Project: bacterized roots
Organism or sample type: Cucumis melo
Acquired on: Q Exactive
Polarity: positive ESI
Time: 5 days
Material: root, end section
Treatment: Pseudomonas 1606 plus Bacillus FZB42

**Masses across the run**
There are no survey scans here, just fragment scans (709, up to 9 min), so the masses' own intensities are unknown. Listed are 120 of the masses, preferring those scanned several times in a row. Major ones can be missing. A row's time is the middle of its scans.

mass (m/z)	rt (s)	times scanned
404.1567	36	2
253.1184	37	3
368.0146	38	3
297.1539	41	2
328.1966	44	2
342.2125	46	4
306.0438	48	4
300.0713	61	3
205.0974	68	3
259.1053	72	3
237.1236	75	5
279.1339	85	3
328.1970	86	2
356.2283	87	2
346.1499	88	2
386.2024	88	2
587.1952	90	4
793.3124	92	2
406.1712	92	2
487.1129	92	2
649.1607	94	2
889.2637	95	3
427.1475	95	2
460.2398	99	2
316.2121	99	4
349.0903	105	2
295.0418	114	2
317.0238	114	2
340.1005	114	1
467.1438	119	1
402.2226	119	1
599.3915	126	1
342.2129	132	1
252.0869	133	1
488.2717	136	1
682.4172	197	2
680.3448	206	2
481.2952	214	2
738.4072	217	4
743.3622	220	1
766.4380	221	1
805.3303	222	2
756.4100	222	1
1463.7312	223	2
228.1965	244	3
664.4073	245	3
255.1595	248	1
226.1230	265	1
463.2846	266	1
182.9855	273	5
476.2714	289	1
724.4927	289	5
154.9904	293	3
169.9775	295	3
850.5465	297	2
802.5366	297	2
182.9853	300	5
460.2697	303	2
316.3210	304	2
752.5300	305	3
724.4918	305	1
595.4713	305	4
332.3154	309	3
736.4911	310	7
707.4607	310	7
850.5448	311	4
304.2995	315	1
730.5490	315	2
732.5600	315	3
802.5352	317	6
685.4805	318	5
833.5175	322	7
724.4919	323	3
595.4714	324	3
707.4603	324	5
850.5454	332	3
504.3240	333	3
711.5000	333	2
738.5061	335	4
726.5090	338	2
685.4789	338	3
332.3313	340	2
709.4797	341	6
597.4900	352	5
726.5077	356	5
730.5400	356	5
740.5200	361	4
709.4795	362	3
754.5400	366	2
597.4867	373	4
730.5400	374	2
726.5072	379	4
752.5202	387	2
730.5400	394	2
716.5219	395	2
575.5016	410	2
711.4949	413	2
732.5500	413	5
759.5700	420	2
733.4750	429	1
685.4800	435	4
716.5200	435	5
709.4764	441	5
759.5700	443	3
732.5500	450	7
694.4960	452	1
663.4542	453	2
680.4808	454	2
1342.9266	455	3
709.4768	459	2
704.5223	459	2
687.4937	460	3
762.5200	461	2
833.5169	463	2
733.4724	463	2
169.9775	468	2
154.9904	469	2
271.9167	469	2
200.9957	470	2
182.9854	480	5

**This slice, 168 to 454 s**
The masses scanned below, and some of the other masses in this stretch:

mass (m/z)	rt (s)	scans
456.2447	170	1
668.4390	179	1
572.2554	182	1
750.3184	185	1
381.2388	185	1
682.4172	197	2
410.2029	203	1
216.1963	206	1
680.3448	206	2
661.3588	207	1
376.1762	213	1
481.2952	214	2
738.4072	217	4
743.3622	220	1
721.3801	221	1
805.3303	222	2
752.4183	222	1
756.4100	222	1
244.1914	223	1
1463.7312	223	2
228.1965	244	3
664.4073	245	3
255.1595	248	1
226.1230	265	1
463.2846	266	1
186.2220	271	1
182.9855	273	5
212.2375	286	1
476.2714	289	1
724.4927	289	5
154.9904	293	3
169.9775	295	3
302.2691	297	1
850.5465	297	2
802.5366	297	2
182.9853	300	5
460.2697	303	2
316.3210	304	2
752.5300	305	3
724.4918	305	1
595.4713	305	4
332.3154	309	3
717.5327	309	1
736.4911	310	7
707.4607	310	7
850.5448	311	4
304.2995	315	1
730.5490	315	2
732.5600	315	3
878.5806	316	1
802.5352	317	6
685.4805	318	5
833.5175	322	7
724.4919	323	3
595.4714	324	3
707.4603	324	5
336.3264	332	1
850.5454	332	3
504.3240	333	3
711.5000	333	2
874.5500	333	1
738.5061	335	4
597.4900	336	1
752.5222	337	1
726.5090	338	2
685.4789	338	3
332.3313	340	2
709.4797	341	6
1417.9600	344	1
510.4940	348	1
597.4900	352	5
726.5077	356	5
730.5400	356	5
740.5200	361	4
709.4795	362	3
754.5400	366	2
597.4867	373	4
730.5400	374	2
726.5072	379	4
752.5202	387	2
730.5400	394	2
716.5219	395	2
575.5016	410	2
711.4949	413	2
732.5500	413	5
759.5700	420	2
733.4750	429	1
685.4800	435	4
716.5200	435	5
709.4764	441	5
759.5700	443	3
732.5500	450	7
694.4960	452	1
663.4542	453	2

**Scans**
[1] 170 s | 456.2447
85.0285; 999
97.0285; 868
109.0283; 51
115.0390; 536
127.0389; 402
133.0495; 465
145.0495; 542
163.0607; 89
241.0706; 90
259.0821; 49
Likely formula C19H34O11 ([M+NH4]+, ion C19H38NO11+).
Assigned peaks: 241.0706: C11H13O6+ | 163.0607: C6H11O5+ | 145.0495: C6H9O4+ | 133.0495: C5H9O4+ | 127.0389: C6H7O3+ | 115.0390: C5H7O3+ | 109.0283: C6H5O2+ | 97.0285: C5H5O2+ | 85.0285: C4H5O2+

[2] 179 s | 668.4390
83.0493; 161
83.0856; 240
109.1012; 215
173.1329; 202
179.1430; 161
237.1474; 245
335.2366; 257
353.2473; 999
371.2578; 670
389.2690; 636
Likely formula C36H58O10 ([M+NH4]+, ion C36H62NO10+).
Assigned peaks: 389.2690: C24H37O4+ | 371.2578: C24H35O3+ | 353.2473: C24H33O2+ | 335.2366: C24H31O+ | 179.1430: C12H19O+ | 173.1329: C13H17+ | 109.1012: C8H13+ | 83.0856: C6H11+ | 83.0493: C5H7O+

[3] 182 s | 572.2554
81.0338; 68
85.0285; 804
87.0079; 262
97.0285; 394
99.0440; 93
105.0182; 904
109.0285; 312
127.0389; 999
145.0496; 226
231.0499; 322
Likely formula C23H38O15 ([M+NH4]+, ion C23H42NO15+).
Assigned peaks: 231.0499: C9H11O7+ | 145.0496: C6H9O4+ | 127.0389: C6H7O3+ | 109.0285: C6H5O2+ | 105.0182: C3H5O4+ | 99.0440: C5H7O2+ | 97.0285: C5H5O2+ | 87.0079: C3H3O3+ | 85.0285: C4H5O2+ | 81.0338: C5H5O+

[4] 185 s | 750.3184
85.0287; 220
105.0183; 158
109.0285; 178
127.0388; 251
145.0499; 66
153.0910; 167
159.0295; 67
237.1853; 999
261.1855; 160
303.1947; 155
Likely formula C33H48O18 ([M+NH4]+, ion C33H52NO18+).
Assigned peaks: 303.1947: C19H27O3+ | 261.1855: C17H25O2+ | 237.1853: C15H25O2+ | 159.0295: C6H7O5+ | 153.0910: C9H13O2+ | 145.0499: C6H9O4+ | 127.0388: C6H7O3+ | 109.0285: C6H5O2+ | 105.0183: C3H5O4+ | 85.0287: C4H5O2+

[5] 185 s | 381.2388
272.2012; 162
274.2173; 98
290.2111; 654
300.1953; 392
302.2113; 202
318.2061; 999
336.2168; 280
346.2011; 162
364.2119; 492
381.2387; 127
The ion is C20H33N2O5+.
Assigned peaks: 381.2387: C20H33N2O5+ (precursor) | 364.2119: C20H30NO5+ (NH3 lost) | 346.2011: C20H28NO4+ (H2O + NH3 lost) | 336.2168: C19H30NO4+ (CH3NO lost) | 318.2061: C19H28NO3+ (CH5NO2 lost) | 302.2113: C19H28NO2+ (CH5NO3 lost) | 300.1953: C19H26NO2+ | 290.2111: C18H28NO2+ (C2H5NO3 lost) | 274.2173: C18H28NO+ | 272.2012: C18H26NO+

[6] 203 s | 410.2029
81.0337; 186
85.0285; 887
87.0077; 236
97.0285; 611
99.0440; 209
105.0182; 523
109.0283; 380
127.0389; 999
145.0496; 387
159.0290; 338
Likely formula C17H28O10 ([M+NH4]+, ion C17H32NO10+).
Assigned peaks: 159.0290: C6H7O5+ | 145.0496: C6H9O4+ | 127.0389: C6H7O3+ | 109.0283: C6H5O2+ | 105.0182: C3H5O4+ | 99.0440: C5H7O2+ | 97.0285: C5H5O2+ | 87.0077: C3H3O3+ | 85.0285: C4H5O2+ | 81.0337: C5H5O+
Chance of each structure for C17H28O10 [M+NH4]+: 0.19 CCCCCCCC(=O)OC1OC(COC(=O)CC(=O)O)C(O)C(O)C1O (in silico) | 0.81 something else

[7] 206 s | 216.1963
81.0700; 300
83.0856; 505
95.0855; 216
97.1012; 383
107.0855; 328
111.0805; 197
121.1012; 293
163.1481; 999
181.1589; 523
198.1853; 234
The ion is C12H26NO2+.
Assigned peaks: 198.1853: C12H24NO+ (H2O lost) | 181.1589: C12H21O+ (H2O + NH3 lost) | 163.1481: C12H19+ (2 H2O + NH3 lost) | 121.1012: C9H13+ | 111.0805: C7H11O+ | 107.0855: C8H11+ | 97.1012: C7H13+ | 95.0855: C7H11+ | 83.0856: C6H11+ | 81.0700: C6H9+

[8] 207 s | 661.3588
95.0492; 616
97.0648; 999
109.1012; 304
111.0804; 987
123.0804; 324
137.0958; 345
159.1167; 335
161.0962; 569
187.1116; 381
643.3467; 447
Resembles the [M+H-H2O]+ spectrum of Cucurbitacin D (CC(C)(O)C=CC(=O)C(C)(O)C1C(O)CC2(C)C3CC=C4C(CC(O)C(=O)C4(C)C)C3(C)C(=O)CC12C, m/z 499.3054); the precursor differs by +C6H10O5. 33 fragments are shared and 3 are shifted. That gives C36H53O11+. Likely change: a hexose added (glycoside). Treat the relationship as a lead only.
Assigned peaks: 643.3467: C36H51O10+ (H2O lost) | 187.1116: C13H15O+ | 161.0962: C11H13O+ | 159.1167: C12H15+ | 137.0958: C9H13O+ | 123.0804: C8H11O+ | 111.0804: C7H11O+ | 109.1012: C8H13+ | 97.0648: C6H9O+ | 95.0492: C6H7O+

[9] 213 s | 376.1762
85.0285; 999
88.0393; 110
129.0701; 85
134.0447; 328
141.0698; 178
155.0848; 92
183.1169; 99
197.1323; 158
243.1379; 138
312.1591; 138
Tentative composition C20H26NO6+.
Assigned peaks: 312.1591: C19H22NO3+ (CH2O2 + H2O lost) | 243.1379: C16H19O2+ | 197.1323: C15H17+ | 183.1169: C14H15+ | 155.0848: C12H11+ | 141.0698: C11H9+ | 134.0447: C4H8NO4+ | 129.0701: C10H9+ | 88.0393: C3H6NO2+ | 85.0285: C4H5O2+

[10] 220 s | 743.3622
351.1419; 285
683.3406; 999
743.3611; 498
Likely formula C38H56O13 ([M+Na]+, ion C38H56NaO13+). Class: Steroids and steroid derivatives.
Assigned peaks: 743.3611: C38H56NaO13+ (precursor) | 683.3406: C36H52NaO11+ (C2H4O2 lost) | 351.1419: C16H24NaO7+

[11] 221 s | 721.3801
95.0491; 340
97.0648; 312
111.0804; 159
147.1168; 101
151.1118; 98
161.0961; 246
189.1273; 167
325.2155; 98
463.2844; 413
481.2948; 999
Appears at about the same time as scan 10, and the two masses fit one molecule, C38H56O13, as [M+Na]+ there and [M+H]+ here. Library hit: Cucurbitacin B 2-O-beta-D-glucoside; C38H56O13; [M+H]+; CC(=O)OC(C)(C)C=CC(=O)C(C)(O)C1C(O)CC2(C)C3CC=C4C(CC(OC5OC(CO)C(O)C(O)C5O)C(=O)C4(C)C)C3(C)C(=O)CC12C. Isomers are not excluded.
Assigned peaks: 481.2948: C30H41O5+ | 463.2844: C30H39O4+ | 325.2155: C22H29O2+ | 189.1273: C13H17O+ | 161.0961: C11H13O+ | 151.1118: C10H15O+ | 147.1168: C11H15+ | 111.0804: C7H11O+ | 97.0648: C6H9O+ | 95.0491: C6H7O+

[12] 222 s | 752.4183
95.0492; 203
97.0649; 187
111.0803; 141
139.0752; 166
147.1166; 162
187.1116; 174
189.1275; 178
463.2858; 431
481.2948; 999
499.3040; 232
Likely formula C39H58O13 ([M+NH4]+, ion C39H62NO13+). Class: Steroids and steroid derivatives.
Assigned peaks: 499.3040: C30H43O6+ | 481.2948: C30H41O5+ | 189.1275: C13H17O+ | 187.1116: C13H15O+ | 147.1166: C11H15+ | 139.0752: C8H11O2+ | 111.0803: C7H11O+ | 97.0649: C6H9O+ | 95.0492: C6H7O+

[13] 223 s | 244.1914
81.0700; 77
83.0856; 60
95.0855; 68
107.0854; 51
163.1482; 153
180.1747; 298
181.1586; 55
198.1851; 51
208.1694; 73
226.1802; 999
Likely formula C13H25NO3 ([M+H]+, ion C13H26NO3+). Class: Fatty Acyls.
Assigned peaks: 226.1802: C13H24NO2+ (H2O lost) | 208.1694: C13H22NO+ (2 H2O lost) | 198.1851: C12H24NO+ (CH2O2 lost) | 181.1586: C12H21O+ (CH5NO2 lost) | 180.1747: C12H22N+ (CH2O2 + H2O lost) | 163.1482: C12H19+ | 107.0854: C8H11+ | 95.0855: C7H11+ | 83.0856: C6H11+ | 81.0700: C6H9+
Chance of each structure for C13H25NO3 [M+H]+: 0.21 13-amino-13-oxotridecanoic acid, NC(=O)CCCCCCCCCCCC(=O)O (in silico) | 0.79 something else

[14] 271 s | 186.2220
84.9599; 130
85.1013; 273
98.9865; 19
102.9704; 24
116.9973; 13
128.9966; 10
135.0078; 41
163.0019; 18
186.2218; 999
The ion is C12H28N+. Class: Organonitrogen compounds.
Assigned peaks: 186.2218: C12H28N+ (precursor) | 85.1013: C6H13+

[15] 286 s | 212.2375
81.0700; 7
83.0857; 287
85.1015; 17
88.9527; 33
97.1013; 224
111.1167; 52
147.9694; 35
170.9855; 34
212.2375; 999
The ion is C14H30N+.
Assigned peaks: 212.2375: C14H30N+ (precursor) | 111.1167: C8H15+ | 97.1013: C7H13+ | 85.1015: C6H13+ | 83.0857: C6H11+

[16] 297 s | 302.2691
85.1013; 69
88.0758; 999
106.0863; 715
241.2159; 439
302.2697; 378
Likely formula C17H35NO3 ([M+H]+, ion C17H36NO3+).
Assigned peaks: 302.2697: C17H36NO3+ (precursor) | 241.2159: C15H29O2+ (C2H7NO lost) | 106.0863: C4H12NO2+ | 88.0758: C4H10NO+ | 85.1013: C6H13+
Chance of each structure for C17H35NO3 [M+H]+: 0.48 N,N-bis(2-hydroxyethyl)tridecanamide, CCCCCCCCCCCCC(=O)N(CCO)CCO | 0.06 2-(2-hydroxyethylamino)ethyl tridecanoate, CCCCCCCCCCCCC(=O)OCCNCCO | 0.46 something else

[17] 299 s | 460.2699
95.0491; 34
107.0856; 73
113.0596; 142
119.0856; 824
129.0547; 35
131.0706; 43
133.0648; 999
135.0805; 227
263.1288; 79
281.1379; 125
Tentative composition C26H38NO6+.
Assigned peaks: 281.1379: C15H21O5+ | 263.1288: C15H19O4+ | 135.0805: C9H11O+ | 133.0648: C9H9O+ | 131.0706: C6H11O3+ | 119.0856: C9H11+ | 113.0596: C6H9O2+ | 107.0856: C8H11+

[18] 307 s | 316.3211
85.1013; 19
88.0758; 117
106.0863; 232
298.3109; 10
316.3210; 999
The ion is C19H42NO2+.
Assigned peaks: 316.3210: C19H42NO2+ (precursor) | 298.3109: C19H40NO+ (H2O lost) | 85.1013: C6H13+

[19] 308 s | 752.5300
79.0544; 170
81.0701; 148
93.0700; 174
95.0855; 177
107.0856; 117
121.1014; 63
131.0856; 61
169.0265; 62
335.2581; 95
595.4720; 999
Candidate ion formulas, none certain: C40H75NNaO10+, score 0.24. Low-mass fragments fit 131.0856 C10H11+, 121.1014 C9H13+, 107.0856 C8H11+, 95.0855 C7H11+, 93.0700 C7H9+, 81.0701 C6H9+, 79.0544 C6H7+.

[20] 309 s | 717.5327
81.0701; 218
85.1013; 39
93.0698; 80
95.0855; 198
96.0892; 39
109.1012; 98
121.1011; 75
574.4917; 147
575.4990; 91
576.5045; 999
Low-mass fragments fit 121.1011 C9H13+, 109.1012 C8H13+, 95.0855 C7H11+, 93.0698 C7H9+, 81.0701 C6H9+.

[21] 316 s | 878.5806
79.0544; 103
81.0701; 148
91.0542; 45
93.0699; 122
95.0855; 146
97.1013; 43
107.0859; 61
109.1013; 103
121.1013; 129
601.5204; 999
Likely formula C45H81O13P ([M+NH4]+, ion C45H85NO13P+).
Assigned peaks: 601.5204: C39H69O4+ | 121.1013: C9H13+ | 109.1013: C8H13+ | 107.0859: C8H11+ | 97.1013: C7H13+ | 95.0855: C7H11+ | 93.0699: C7H9+ | 91.0542: C7H7+ | 81.0701: C6H9+ | 79.0544: C6H7+

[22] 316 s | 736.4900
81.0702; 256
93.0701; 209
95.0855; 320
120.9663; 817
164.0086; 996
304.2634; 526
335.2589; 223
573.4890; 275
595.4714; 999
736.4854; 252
The ion is C39H72NNaO8P+. Class: Glycerophospholipids.
Assigned peaks: 736.4854: C39H72NNaO8P+ (precursor) | 573.4890: C37H65O4+ | 335.2589: C21H35O3+ | 304.2634: C20H34NO+ | 164.0086: C2H8NNaO4P+ | 95.0855: C7H11+ | 93.0701: C7H9+ | 81.0702: C6H9+

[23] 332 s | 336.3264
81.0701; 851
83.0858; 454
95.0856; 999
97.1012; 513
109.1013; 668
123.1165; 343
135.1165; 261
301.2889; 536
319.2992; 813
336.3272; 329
Likely formula C22H41NO ([M+H]+, ion C22H42NO+).
Assigned peaks: 336.3272: C22H42NO+ (precursor) | 319.2992: C22H39O+ (NH3 lost) | 301.2889: C22H37+ (H2O + NH3 lost) | 135.1165: C10H15+ | 123.1165: C9H15+ | 109.1013: C8H13+ | 97.1012: C7H13+ | 95.0856: C7H11+ | 83.0858: C6H11+ | 81.0701: C6H9+

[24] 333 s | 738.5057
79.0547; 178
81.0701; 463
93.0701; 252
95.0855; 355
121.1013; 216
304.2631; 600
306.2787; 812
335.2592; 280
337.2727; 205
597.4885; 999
The ion is C41H73NO8P+. Class: Glycerophospholipids.
Assigned peaks: 597.4885: C39H65O4+ | 337.2727: C21H37O3+ | 335.2592: C21H35O3+ | 306.2787: C20H36NO+ | 304.2631: C20H34NO+ | 121.1013: C9H13+ | 95.0855: C7H11+ | 93.0701: C7H9+ | 81.0701: C6H9+ | 79.0547: C6H7+

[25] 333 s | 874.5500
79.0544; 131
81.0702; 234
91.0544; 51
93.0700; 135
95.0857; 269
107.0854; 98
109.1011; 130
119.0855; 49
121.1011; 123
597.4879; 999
Tentatively the lipid PI 36:5 (C45H77O13P, [M+NH4]+).
Assigned peaks: 597.4879: C39H65O4+ | 121.1011: C9H13+ | 119.0855: C9H11+ | 109.1011: C8H13+ | 107.0854: C8H11+ | 95.0857: C7H11+ | 93.0700: C7H9+ | 91.0544: C7H7+ | 81.0702: C6H9+ | 79.0544: C6H7+

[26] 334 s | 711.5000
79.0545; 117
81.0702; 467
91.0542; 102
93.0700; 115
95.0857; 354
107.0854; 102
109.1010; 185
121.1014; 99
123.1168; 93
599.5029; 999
Tentatively CCCCCC=CCC=CCCCCCCCC(=O)OCC(COP(=O)(O)OC)OC(=O)CCCCCCCC=CCC=CCCCCC or a related isomer (C40H71O8P, [M+H]+). Class: Glycerophospholipids.
Assigned peaks: 599.5029: C39H67O4+ | 123.1168: C9H15+ | 121.1014: C9H13+ | 109.1010: C8H13+ | 107.0854: C8H11+ | 95.0857: C7H11+ | 93.0700: C7H9+ | 91.0542: C7H7+ | 81.0702: C6H9+ | 79.0545: C6H7+

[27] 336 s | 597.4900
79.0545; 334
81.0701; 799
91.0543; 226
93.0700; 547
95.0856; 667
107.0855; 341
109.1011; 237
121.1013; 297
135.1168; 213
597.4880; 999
The ion is C39H65O4+. Class: Glycerolipids.
Assigned peaks: 597.4880: C39H65O4+ (precursor) | 135.1168: C10H15+ | 121.1013: C9H13+ | 109.1011: C8H13+ | 107.0855: C8H11+ | 95.0856: C7H11+ | 93.0700: C7H9+ | 91.0543: C7H7+ | 81.0701: C6H9+ | 79.0545: C6H7+

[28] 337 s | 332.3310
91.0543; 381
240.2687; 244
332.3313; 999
Benzyl-dimethyl-tetradecylammonium, CCCCCCCCCCCCCC[N+](C)(C)Cc1ccccc1 or a close isomer (C23H42N, [M]+). Class: Benzene and substituted derivatives.
Assigned peaks: 332.3313: C23H42N+ (precursor) | 240.2687: C16H34N+ (C7H8 lost) | 91.0543: C7H7+
Chance of each structure for C23H42N [M]+: 0.49 Benzyl-dimethyl-tetradecylammonium, CCCCCCCCCCCCCC[N+](C)(C)Cc1ccccc1 | 0.51 something else

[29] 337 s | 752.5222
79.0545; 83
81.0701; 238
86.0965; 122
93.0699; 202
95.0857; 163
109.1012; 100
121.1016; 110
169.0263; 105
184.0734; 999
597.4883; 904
[M+H]+ of PC 34:5, C42H74NO8P (rule-based lipid annotation). Only the total of carbons and double bonds is known.
Assigned peaks: 597.4883: C39H65O4+ | 184.0734: C5H15NO4P+ | 169.0263: C4H10O5P+ | 121.1016: C9H13+ | 109.1012: C8H13+ | 95.0857: C7H11+ | 93.0699: C7H9+ | 86.0965: C5H12N+ | 81.0701: C6H9+ | 79.0545: C6H7+

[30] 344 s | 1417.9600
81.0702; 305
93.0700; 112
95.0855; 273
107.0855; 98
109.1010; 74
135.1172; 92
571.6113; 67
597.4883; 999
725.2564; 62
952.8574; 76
Tentative composition C80H139O16P2+. Another ion of the same compound would help confirm this. Some main peaks are unassigned, so the spectrum may be mixed.

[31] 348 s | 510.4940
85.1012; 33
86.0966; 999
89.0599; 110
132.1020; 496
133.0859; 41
Low-mass fragments fit 132.1020 C6H14NO2+, 89.0599 C4H9O2+, 86.0966 C5H12N+. Possible markers: 86.0966 (leucine or isoleucine immonium).

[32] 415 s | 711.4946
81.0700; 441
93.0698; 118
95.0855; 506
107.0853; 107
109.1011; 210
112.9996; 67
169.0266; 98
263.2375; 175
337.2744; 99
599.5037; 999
Likely formula C40H71O8P ([M+H]+, ion C40H72O8P+). Class: Glycerophospholipids.
Assigned peaks: 599.5037: C39H67O4+ | 337.2744: C21H37O3+ | 263.2375: C18H31O+ | 169.0266: C4H10O5P+ | 112.9996: CH6O4P+ | 109.1011: C8H13+ | 107.0853: C8H11+ | 95.0855: C7H11+ | 93.0698: C7H9+ | 81.0700: C6H9+

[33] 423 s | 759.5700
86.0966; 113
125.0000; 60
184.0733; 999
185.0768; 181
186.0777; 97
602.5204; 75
Probably PC 34:2, C42H80NO8P, as [M+H]+. What was isolated is the M+1 isotope of that ion.

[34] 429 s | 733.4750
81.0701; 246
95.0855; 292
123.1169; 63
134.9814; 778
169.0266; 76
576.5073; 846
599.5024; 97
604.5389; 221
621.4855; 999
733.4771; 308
Tentative composition C40H71NaO8P+.

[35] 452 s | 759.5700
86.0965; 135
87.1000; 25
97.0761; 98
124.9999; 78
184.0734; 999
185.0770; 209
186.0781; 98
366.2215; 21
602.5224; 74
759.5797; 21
Tentatively the lipid PC 34:2 (C42H80NO8P, [M+H]+). What was isolated is the M+1 isotope of that ion.

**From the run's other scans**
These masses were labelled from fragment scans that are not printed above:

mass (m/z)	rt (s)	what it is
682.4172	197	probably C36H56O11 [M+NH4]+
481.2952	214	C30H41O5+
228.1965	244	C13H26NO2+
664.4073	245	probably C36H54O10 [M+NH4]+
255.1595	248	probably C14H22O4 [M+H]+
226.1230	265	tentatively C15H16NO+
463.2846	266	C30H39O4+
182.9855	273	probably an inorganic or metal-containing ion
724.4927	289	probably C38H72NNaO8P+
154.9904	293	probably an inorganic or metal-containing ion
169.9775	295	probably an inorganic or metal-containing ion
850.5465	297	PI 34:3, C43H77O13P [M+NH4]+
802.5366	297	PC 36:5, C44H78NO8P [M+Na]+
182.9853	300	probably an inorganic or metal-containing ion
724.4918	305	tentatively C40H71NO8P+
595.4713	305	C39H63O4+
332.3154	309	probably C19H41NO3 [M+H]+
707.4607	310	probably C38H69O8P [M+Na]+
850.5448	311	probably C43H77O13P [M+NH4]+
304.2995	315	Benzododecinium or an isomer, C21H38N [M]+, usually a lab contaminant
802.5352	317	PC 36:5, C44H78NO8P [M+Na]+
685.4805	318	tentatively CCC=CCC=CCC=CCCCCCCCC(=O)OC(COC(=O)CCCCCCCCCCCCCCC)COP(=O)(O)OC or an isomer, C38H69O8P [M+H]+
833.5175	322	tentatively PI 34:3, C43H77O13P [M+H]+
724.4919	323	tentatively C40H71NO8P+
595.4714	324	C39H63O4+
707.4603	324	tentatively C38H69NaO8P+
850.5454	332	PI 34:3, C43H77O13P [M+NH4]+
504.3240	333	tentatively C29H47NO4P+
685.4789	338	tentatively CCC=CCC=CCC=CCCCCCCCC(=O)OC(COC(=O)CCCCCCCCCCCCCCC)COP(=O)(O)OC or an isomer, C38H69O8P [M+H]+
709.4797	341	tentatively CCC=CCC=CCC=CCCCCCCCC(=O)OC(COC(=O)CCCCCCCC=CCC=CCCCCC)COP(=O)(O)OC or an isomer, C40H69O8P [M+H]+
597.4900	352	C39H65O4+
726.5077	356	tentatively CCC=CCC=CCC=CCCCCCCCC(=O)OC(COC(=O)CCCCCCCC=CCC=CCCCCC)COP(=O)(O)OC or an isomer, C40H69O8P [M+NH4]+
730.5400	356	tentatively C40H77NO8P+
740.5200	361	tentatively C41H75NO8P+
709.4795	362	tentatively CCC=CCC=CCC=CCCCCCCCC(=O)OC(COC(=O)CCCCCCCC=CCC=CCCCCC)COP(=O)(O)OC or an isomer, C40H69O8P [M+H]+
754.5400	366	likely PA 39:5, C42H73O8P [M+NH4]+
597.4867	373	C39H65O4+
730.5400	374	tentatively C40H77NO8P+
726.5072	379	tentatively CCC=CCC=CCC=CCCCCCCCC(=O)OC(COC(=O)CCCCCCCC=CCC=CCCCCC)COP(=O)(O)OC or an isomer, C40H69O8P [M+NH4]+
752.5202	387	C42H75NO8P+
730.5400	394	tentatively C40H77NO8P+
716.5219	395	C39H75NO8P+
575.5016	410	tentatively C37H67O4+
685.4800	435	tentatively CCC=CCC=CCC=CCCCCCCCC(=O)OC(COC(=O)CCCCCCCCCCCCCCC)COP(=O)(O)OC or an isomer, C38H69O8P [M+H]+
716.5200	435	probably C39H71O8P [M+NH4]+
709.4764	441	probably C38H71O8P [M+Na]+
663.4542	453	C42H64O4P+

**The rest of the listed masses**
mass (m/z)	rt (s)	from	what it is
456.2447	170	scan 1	probably C19H34O11 [M+NH4]+
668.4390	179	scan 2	probably C36H58O10 [M+NH4]+
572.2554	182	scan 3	probably C23H38O15 [M+NH4]+
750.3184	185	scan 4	probably C33H48O18 [M+NH4]+
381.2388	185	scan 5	C20H33N2O5+
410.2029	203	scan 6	probably C17H28O10 [M+NH4]+
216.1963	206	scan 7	C12H26NO2+
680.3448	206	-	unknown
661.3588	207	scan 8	C36H53O11+
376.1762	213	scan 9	tentatively C20H26NO6+
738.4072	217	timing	probably [M+NH4]+ of the molecule that gives 721.3801 (putatively Cucurbitacin B 2-O-beta-D-glucoside or an isomer)
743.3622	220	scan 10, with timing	probably [M+Na]+ of the molecule that gives 721.3801 (putatively Cucurbitacin B 2-O-beta-D-glucoside or an isomer)
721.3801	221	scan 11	putatively Cucurbitacin B 2-O-beta-D-glucoside or an isomer, C38H56O13 [M+H]+
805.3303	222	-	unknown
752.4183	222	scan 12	probably C39H58O13 [M+NH4]+
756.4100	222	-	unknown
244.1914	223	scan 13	probably C13H25NO3 [M+H]+
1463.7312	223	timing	probably [2M+Na]+ of the molecule that gives 721.3801 (putatively Cucurbitacin B 2-O-beta-D-glucoside or an isomer)
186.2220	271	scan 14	C12H28N+
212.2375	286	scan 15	C14H30N+
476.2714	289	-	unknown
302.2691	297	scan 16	probably C17H35NO3 [M+H]+
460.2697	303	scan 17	tentatively C26H38NO6+
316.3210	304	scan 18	C19H42NO2+
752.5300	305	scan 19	unknown
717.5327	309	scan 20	unknown
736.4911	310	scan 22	C39H72NNaO8P+
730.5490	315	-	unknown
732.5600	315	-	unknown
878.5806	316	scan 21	probably C45H81O13P [M+NH4]+
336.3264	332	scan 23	probably C22H41NO [M+H]+
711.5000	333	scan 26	tentatively CCCCCC=CCC=CCCCCCCCC(=O)OCC(COP(=O)(O)OC)OC(=O)CCCCCCCC=CCC=CCCCCC or an isomer, C40H71O8P [M+H]+
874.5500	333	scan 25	tentatively PI 36:5, C45H77O13P [M+NH4]+
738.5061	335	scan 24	C41H73NO8P+
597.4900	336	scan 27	C39H65O4+
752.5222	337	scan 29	PC 34:5, C42H74NO8P [M+H]+
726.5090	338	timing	probably [M+NH4]+ of the molecule that gives 709.4797 (C40H69O8P)
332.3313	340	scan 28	Benzyl-dimethyl-tetradecylammonium or an isomer, C23H42N [M]+, usually a lab contaminant
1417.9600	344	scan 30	tentatively C80H139O16P2+ (the spectrum may be mixed)
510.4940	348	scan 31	unknown
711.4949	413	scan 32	probably C40H71O8P [M+H]+
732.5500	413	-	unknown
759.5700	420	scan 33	perhaps an isotope peak of C42H81NO8P+
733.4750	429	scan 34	tentatively C40H71NaO8P+
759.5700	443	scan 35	perhaps an isotope peak of C42H81NO8P+
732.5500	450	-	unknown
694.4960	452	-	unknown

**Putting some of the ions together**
- At 221 s, 4 masses probably come from one molecule, putatively Cucurbitacin B 2-O-beta-D-glucoside or an isomer (C38H56O13): 721.3801 [M+H]+, 743.3622 [M+Na]+, 738.4072 [M+NH4]+ and 1463.7312 [2M+Na]+.
- At 341 s, 2 masses probably come from one molecule, tentatively CCC=CCC=CCC=CCCCCCCCC(=O)OC(COC(=O)CCCCCCCC=CCC=CCCCCC)COP(=O)(O)OC or an isomer (C40H69O8P): 709.4797 [M+H]+ and 726.5090 [M+NH4]+.